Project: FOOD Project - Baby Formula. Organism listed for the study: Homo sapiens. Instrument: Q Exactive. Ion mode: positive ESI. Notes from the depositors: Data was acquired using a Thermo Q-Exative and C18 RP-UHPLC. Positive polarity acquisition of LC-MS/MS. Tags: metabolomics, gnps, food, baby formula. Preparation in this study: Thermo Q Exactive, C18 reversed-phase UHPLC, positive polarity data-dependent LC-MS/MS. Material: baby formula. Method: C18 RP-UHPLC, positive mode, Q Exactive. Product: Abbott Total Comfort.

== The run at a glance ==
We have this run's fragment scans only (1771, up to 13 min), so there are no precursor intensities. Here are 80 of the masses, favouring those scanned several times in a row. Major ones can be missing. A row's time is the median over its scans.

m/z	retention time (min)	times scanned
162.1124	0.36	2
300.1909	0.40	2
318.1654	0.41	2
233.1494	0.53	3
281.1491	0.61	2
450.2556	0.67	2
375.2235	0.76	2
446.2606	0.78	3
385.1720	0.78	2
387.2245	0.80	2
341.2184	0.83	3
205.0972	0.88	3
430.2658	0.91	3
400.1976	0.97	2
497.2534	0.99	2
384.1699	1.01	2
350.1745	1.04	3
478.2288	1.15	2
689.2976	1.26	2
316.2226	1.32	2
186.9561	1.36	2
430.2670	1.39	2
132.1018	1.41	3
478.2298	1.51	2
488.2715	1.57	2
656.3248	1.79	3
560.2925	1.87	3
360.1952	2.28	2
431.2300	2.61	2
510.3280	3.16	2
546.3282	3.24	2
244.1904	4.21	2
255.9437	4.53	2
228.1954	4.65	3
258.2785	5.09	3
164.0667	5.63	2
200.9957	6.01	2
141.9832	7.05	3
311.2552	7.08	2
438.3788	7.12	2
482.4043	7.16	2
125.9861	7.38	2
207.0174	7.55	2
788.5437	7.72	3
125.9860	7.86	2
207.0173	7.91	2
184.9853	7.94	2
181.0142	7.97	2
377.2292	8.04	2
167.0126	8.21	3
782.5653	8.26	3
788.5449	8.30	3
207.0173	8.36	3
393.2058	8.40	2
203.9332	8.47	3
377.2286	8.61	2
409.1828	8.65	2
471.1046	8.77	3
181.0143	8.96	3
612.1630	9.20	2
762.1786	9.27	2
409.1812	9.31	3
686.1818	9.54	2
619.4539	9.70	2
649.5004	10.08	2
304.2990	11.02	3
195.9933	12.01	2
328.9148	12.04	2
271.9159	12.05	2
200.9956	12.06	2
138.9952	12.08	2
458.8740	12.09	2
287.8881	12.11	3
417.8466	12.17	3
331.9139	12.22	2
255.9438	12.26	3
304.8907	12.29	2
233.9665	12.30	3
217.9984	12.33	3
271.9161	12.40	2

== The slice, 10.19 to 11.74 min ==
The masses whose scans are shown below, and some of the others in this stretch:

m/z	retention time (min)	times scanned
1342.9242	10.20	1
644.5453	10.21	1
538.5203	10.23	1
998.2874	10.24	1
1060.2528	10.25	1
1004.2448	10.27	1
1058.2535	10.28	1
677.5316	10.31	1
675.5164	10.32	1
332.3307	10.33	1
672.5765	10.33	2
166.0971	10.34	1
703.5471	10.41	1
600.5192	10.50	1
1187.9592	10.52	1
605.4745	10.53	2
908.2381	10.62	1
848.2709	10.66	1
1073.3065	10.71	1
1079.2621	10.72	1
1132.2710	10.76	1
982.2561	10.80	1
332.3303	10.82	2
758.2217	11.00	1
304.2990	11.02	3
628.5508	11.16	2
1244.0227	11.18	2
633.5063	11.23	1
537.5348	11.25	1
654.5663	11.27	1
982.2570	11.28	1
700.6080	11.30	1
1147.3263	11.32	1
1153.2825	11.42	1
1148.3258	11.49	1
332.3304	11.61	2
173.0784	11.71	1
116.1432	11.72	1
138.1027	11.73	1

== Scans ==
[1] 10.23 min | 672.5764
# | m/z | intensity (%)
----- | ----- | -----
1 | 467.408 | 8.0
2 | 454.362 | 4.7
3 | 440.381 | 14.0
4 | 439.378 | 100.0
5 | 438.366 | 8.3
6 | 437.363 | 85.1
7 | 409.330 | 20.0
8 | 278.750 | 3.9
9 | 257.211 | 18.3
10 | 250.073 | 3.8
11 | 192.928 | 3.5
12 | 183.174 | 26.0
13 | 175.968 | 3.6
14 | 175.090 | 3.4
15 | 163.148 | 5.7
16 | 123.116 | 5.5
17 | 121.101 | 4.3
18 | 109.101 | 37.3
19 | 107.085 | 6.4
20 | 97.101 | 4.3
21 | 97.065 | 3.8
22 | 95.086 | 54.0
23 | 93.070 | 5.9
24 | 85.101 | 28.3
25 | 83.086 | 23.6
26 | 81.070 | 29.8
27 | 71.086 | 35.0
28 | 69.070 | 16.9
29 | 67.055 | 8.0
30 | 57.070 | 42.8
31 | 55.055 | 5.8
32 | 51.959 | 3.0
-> Tentative composition C39H78NO7+.
Peaks:
- 467.408 C29H55O4+
- 439.378 C27H51O4+
- 257.211 C15H29O3+
- 183.174 C12H23O+
- 163.148 C12H19+
- 123.116 C9H15+
- 121.101 C9H13+
- 109.101 C8H13+
- 107.085 C8H11+
- 97.101 C7H13+
- 95.086 C7H11+
- 93.070 C7H9+
- 85.101 C6H13+
- 83.086 C6H11+
- 81.070 C6H9+
- 71.086 C5H11+
- 69.070 C5H9+
- 67.055 C5H7+
- 57.070 C4H9+
- 55.055 C4H7+

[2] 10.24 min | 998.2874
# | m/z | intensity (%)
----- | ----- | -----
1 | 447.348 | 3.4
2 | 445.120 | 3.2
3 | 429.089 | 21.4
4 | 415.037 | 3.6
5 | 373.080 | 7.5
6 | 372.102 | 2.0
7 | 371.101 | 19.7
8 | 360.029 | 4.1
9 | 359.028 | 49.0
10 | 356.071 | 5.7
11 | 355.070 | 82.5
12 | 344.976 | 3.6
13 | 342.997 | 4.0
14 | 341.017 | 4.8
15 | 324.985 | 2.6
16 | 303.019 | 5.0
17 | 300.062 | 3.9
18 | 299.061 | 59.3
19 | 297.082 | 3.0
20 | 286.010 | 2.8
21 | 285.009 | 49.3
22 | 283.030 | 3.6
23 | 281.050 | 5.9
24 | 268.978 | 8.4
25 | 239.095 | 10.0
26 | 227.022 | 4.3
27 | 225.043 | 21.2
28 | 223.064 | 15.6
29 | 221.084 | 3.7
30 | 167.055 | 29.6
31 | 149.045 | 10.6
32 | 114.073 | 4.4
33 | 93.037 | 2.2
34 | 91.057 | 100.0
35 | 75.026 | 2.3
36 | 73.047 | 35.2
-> Likely siloxane background ion.

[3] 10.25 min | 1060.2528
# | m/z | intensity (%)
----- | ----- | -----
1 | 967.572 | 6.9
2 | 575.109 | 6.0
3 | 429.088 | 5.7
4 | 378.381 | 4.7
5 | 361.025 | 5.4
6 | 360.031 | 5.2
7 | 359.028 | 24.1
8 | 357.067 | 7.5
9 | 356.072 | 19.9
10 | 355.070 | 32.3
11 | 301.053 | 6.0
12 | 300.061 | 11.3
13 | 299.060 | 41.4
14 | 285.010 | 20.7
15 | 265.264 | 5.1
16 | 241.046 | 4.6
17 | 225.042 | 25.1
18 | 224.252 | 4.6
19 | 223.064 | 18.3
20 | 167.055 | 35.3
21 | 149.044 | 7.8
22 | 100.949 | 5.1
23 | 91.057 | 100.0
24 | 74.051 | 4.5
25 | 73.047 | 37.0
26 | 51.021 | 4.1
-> Likely siloxane background ion.

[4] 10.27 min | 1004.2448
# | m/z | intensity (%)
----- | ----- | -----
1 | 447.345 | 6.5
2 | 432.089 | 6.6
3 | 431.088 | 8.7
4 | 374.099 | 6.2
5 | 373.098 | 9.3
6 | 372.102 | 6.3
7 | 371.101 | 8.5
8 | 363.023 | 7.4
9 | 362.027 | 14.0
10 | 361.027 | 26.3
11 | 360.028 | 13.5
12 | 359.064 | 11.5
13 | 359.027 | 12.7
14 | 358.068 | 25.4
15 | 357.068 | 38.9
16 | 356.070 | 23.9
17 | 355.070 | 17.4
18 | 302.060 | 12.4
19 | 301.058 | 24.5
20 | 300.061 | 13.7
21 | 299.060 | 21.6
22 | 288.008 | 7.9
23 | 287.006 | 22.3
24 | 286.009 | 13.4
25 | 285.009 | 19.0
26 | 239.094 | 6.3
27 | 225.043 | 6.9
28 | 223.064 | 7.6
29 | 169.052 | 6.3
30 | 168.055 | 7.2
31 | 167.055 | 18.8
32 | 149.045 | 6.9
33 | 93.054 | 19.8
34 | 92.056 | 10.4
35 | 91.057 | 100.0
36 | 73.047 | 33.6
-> Low-mass fragments fit 168.055 C10H6N3+, 93.054 C3H9O3+. Formula: undetermined. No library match.

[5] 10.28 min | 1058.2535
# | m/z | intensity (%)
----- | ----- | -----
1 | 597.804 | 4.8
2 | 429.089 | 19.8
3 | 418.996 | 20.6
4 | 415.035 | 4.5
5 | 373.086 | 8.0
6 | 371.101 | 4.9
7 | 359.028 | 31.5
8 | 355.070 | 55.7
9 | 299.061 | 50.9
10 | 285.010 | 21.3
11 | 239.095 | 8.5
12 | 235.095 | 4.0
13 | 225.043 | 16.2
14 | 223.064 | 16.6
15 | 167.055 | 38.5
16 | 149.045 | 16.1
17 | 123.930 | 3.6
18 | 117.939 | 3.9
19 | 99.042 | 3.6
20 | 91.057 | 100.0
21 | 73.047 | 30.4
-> Likely siloxane background ion.

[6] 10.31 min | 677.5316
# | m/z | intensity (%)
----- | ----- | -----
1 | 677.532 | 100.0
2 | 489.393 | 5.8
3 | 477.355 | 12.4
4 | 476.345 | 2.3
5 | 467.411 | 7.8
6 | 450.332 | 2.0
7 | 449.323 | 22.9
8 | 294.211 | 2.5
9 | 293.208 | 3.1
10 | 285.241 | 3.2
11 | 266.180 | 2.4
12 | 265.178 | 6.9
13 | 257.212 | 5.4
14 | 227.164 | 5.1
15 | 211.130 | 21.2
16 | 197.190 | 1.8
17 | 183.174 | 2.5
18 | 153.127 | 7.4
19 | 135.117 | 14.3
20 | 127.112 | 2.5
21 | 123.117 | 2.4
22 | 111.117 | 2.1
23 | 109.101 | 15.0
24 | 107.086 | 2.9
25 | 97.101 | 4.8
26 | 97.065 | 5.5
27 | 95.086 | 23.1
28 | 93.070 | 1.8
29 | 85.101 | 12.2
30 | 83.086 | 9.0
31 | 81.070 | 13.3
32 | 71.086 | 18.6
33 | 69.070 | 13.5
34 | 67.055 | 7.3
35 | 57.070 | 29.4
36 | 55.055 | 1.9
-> Tentative composition C39H74NaO7+.
Peaks:
- 677.532 C39H74NaO7+ (precursor)
- 489.393 C29H54NaO4+
- 477.355 C27H50NaO5+
- 467.411 C29H55O4+
- 449.323 C25H46NaO5+
- 293.208 C16H30NaO3+
- 285.241 C17H33O3+
- 265.178 C14H26NaO3+
- 257.212 C15H29O3+
- 227.164 C13H23O3+
- 211.130 C10H20NaO3+
- 197.190 C13H25O+
- 183.174 C12H23O+
- 153.127 C10H17O+
- 135.117 C10H15+
- 127.112 C8H15O+
- 123.117 C9H15+
- 111.117 C8H15+
- 109.101 C8H13+
- 107.086 C8H11+
- 97.101 C7H13+
- 97.065 C6H9O+
- 95.086 C7H11+
- 93.070 C7H9+
- 85.101 C6H13+
- 83.086 C6H11+
- 81.070 C6H9+
- 71.086 C5H11+
- 69.070 C5H9+
- 67.055 C5H7+
- 57.070 C4H9+
- 55.055 C4H7+

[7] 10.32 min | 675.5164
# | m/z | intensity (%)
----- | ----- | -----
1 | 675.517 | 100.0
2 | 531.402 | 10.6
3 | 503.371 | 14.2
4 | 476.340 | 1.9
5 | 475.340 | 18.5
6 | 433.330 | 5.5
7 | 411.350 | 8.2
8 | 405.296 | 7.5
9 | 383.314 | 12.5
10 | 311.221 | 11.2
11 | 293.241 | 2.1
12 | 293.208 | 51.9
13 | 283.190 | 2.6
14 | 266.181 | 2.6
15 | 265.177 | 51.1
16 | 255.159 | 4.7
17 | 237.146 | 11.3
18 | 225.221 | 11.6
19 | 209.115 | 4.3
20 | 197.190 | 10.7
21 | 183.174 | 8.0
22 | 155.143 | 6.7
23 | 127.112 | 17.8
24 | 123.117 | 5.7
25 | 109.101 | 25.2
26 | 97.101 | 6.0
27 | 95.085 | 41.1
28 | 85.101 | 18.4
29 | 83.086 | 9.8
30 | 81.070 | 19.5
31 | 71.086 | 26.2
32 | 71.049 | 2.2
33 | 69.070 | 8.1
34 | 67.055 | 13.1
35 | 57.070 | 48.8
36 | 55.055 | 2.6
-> Tentative composition C39H72NaO7+.
Peaks:
- 675.517 C39H72NaO7+ (precursor)
- 531.402 C31H56NaO5+
- 503.371 C29H52NaO5+
- 475.340 C27H48NaO5+
- 405.296 C23H42NaO4+
- 293.208 C16H30NaO3+
- 283.190 C16H27O4+
- 265.177 C14H26NaO3+
- 255.159 C14H23O4+
- 237.146 C12H22NaO3+
- 225.221 C15H29O+
- 209.115 C10H18NaO3+
- 197.190 C13H25O+
- 183.174 C12H23O+
- 155.143 C10H19O+
- 127.112 C8H15O+
- 123.117 C9H15+
- 109.101 C8H13+
- 97.101 C7H13+
- 95.085 C7H11+
- 85.101 C6H13+
- 83.086 C6H11+
- 81.070 C6H9+
- 71.086 C5H11+
- 71.049 C4H7O+
- 69.070 C5H9+
- 67.055 C5H7+
- 57.070 C4H9+
- 55.055 C4H7+

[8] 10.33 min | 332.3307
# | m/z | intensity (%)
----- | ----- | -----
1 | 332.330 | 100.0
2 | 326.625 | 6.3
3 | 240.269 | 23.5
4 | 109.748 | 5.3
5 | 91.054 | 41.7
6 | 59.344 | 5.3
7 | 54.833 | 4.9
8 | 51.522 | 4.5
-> [M]+ of C23H42N: Benzyl-dimethyl-tetradecylammonium, CCCCCCCCCCCCCC[N+](C)(C)Cc1ccccc1, or an isomer much like it. Likely class: Benzene and substituted derivatives.
Peaks:
- 332.330 C23H42N+ (precursor)
- 240.269 C16H34N+ (C7H8 lost)
- 91.054 C7H7+

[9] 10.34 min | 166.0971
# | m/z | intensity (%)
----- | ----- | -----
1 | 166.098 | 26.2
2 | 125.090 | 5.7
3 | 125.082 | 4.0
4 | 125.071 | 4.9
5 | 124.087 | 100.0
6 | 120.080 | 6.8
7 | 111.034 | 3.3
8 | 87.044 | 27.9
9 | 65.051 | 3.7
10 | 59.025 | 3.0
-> Tentative composition C8H12N3O+. This spectrum alone may not be enough to confirm it.
Peaks:
- 166.098 C8H12N3O+ (precursor)
- 125.071 C6H9N2O+ (C2H3N lost)
- 124.087 C6H10N3+ (C2H2O lost)

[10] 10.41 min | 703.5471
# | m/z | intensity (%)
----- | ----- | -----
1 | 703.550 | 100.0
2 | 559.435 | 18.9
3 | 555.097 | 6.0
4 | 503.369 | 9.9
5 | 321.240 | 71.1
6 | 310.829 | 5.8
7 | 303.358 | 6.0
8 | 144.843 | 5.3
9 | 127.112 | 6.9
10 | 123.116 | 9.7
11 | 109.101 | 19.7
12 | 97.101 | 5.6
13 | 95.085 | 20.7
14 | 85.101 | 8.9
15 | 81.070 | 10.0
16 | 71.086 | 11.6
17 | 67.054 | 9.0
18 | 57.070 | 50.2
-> Tentative composition C41H76NaO7+.
Peaks:
- 703.550 C41H76NaO7+ (precursor)
- 559.435 C33H60NaO5+
- 503.369 C29H52NaO5+
- 321.240 C18H34NaO3+
- 127.112 C8H15O+
- 123.116 C9H15+
- 109.101 C8H13+
- 97.101 C7H13+
- 95.085 C7H11+
- 85.101 C6H13+
- 81.070 C6H9+
- 71.086 C5H11+
- 67.054 C5H7+
- 57.070 C4H9+

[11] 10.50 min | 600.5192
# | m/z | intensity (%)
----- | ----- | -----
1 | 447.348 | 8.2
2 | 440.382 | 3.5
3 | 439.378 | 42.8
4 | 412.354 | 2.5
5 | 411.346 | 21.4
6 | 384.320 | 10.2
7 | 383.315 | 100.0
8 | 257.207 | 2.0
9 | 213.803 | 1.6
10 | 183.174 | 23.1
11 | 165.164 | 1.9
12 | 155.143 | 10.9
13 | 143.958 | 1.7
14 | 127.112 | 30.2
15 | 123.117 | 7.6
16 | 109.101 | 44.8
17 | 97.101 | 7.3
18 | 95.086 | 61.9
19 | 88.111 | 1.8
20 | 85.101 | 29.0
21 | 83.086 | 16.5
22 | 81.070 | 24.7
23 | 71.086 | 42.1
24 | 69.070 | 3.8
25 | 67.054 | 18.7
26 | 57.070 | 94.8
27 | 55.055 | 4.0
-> [M+NH4]+ of TG 32:0, C35H66O6 (rule-based lipid annotation).
Peaks:
- 439.378 C27H51O4+
- 411.346 C25H47O4+
- 383.315 C23H43O4+
- 183.174 C12H23O+
- 155.143 C10H19O+
- 127.112 C8H15O+
- 123.117 C9H15+
- 109.101 C8H13+
- 97.101 C7H13+
- 95.086 C7H11+
- 85.101 C6H13+
- 83.086 C6H11+
- 81.070 C6H9+
- 71.086 C5H11+
- 67.054 C5H7+
- 57.070 C4H9+
- 55.055 C4H7+

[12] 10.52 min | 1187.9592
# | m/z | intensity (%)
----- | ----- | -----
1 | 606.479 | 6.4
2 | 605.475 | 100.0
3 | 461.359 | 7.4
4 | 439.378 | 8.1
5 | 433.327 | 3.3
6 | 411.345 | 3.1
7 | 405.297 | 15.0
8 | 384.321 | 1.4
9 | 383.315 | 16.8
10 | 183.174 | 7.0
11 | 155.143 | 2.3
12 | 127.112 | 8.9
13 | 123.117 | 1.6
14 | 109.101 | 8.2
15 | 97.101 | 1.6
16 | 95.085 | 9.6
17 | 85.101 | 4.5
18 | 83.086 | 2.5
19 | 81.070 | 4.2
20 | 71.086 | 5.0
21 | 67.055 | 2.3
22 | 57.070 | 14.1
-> Comes out with scan 11, and together they fit one molecule, C35H66O6, as [M+NH4]+ there and [2M+Na]+ here. The ion is then C70H132NaO12+.

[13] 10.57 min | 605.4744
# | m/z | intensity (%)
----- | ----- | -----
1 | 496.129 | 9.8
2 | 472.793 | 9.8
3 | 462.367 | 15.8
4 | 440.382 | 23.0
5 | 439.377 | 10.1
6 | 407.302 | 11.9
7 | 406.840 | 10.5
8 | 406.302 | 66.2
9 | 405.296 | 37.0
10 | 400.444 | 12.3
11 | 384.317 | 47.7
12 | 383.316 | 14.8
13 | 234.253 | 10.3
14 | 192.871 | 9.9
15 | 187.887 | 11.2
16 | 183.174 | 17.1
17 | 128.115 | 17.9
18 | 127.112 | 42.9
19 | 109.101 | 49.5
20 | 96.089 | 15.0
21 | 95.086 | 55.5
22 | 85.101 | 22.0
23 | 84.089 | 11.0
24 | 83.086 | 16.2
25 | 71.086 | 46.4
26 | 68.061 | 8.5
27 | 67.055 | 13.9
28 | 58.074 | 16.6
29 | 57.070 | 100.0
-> Appears at about the same time as scan 11, and together they fit one molecule, C35H66O6, as [M+NH4]+ there and [M+Na]+ here. That would make the ion C35H66NaO6+.
Peaks:
- 405.296 C23H42NaO4+
- 383.316 C23H43O4+
- 183.174 C12H23O+
- 127.112 C8H15O+
- 109.101 C8H13+
- 95.086 C7H11+
- 85.101 C6H13+
- 83.086 C6H11+
- 71.086 C5H11+
- 67.055 C5H7+
- 57.070 C4H9+

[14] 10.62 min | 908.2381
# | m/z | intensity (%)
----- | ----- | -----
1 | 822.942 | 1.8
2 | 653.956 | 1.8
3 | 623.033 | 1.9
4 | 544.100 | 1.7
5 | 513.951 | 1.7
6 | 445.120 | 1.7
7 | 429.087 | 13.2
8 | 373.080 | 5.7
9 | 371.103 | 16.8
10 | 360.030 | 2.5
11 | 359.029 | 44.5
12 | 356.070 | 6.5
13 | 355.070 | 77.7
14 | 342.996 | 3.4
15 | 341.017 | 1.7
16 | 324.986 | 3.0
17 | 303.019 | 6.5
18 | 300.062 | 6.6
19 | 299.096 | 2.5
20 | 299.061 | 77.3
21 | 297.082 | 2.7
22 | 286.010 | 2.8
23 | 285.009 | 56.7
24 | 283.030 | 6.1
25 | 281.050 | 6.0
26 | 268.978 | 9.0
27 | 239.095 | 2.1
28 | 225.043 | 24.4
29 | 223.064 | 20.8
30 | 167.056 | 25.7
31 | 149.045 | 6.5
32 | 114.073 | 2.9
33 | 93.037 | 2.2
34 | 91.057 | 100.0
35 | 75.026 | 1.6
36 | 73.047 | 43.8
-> Likely siloxane background ion.

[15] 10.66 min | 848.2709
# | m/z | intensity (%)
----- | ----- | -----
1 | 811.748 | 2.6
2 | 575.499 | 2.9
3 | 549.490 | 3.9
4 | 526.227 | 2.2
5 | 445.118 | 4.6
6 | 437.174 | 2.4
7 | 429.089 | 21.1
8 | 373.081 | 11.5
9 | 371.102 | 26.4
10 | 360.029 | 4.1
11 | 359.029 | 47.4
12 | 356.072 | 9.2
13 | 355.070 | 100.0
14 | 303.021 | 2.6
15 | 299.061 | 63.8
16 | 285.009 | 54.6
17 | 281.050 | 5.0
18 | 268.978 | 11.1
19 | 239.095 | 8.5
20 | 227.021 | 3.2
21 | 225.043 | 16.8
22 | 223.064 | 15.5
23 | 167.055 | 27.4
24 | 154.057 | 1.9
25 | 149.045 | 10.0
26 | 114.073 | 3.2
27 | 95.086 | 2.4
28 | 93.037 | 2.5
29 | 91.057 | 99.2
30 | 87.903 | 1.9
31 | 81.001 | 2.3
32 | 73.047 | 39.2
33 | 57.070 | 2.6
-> Likely siloxane background ion.

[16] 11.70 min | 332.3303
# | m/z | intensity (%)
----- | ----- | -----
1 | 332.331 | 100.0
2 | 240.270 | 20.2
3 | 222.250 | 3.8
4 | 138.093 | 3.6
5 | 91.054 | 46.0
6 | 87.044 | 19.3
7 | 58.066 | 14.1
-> [M]+ of C23H42N; probably Benzyl-dimethyl-tetradecylammonium, CCCCCCCCCCCCCC[N+](C)(C)Cc1ccccc1 or a near isomer. Likely class: Benzene and substituted derivatives.
Peaks:
- 332.331 C23H42N+ (precursor)
- 240.270 C16H34N+ (C7H8 lost)
- 91.054 C7H7+
- 58.066 C3H8N+

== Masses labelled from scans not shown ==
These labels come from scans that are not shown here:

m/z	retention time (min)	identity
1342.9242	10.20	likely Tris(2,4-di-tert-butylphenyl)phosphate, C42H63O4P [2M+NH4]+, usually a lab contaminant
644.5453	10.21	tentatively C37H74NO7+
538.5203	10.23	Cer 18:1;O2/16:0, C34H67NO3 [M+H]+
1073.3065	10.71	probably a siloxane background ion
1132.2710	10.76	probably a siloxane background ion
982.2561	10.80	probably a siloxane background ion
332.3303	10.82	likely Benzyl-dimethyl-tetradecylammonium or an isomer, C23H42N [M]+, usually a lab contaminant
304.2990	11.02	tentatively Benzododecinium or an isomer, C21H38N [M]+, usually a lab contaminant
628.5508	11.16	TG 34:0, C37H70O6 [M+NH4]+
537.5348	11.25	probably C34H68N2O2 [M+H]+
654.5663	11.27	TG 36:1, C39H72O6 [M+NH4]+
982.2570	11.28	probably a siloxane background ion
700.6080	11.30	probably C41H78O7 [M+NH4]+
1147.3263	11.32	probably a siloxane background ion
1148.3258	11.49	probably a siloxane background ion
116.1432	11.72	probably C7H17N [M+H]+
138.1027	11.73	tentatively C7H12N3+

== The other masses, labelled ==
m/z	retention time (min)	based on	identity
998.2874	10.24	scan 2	probably a siloxane background ion
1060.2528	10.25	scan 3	probably a siloxane background ion
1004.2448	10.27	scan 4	unknown
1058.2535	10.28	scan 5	probably a siloxane background ion
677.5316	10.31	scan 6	tentatively C39H74NaO7+
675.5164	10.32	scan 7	tentatively C39H72NaO7+
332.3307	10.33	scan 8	Benzyl-dimethyl-tetradecylammonium or an isomer, C23H42N [M]+, usually a lab contaminant
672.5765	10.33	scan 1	tentatively C39H78NO7+
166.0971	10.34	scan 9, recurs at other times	tentatively C8H12N3O+ (perhaps background, or a peak's tail)
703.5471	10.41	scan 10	tentatively C41H76NaO7+
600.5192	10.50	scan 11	TG 32:0, C35H66O6 [M+NH4]+
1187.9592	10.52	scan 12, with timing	probably [2M+Na]+ of the molecule that gives 600.5192 (TG 32:0)
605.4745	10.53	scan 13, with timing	probably [M+Na]+ of the molecule that gives 600.5192 (TG 32:0)
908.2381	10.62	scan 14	probably a siloxane background ion
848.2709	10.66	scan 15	probably a siloxane background ion
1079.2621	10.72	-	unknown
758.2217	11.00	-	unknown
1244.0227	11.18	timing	probably [2M+Na]+ of the molecule that gives 628.5508 (TG 34:0)
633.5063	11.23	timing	probably [M+Na]+ of the molecule that gives 628.5508 (TG 34:0)
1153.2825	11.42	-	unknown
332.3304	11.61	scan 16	likely Benzyl-dimethyl-tetradecylammonium or an isomer, C23H42N [M]+, usually a lab contaminant
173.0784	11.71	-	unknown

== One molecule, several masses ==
- At 10.50 min, 3 masses probably come from one molecule, TG 32:0 (C35H66O6): 600.5192 [M+NH4]+, 605.4745 [M+Na]+ and 1187.9592 [2M+Na]+.
- At 11.16 min, 3 masses probably come from one molecule, TG 34:0 (C37H70O6): 628.5508 [M+NH4]+, 633.5063 [M+Na]+ and 1244.0227 [2M+Na]+.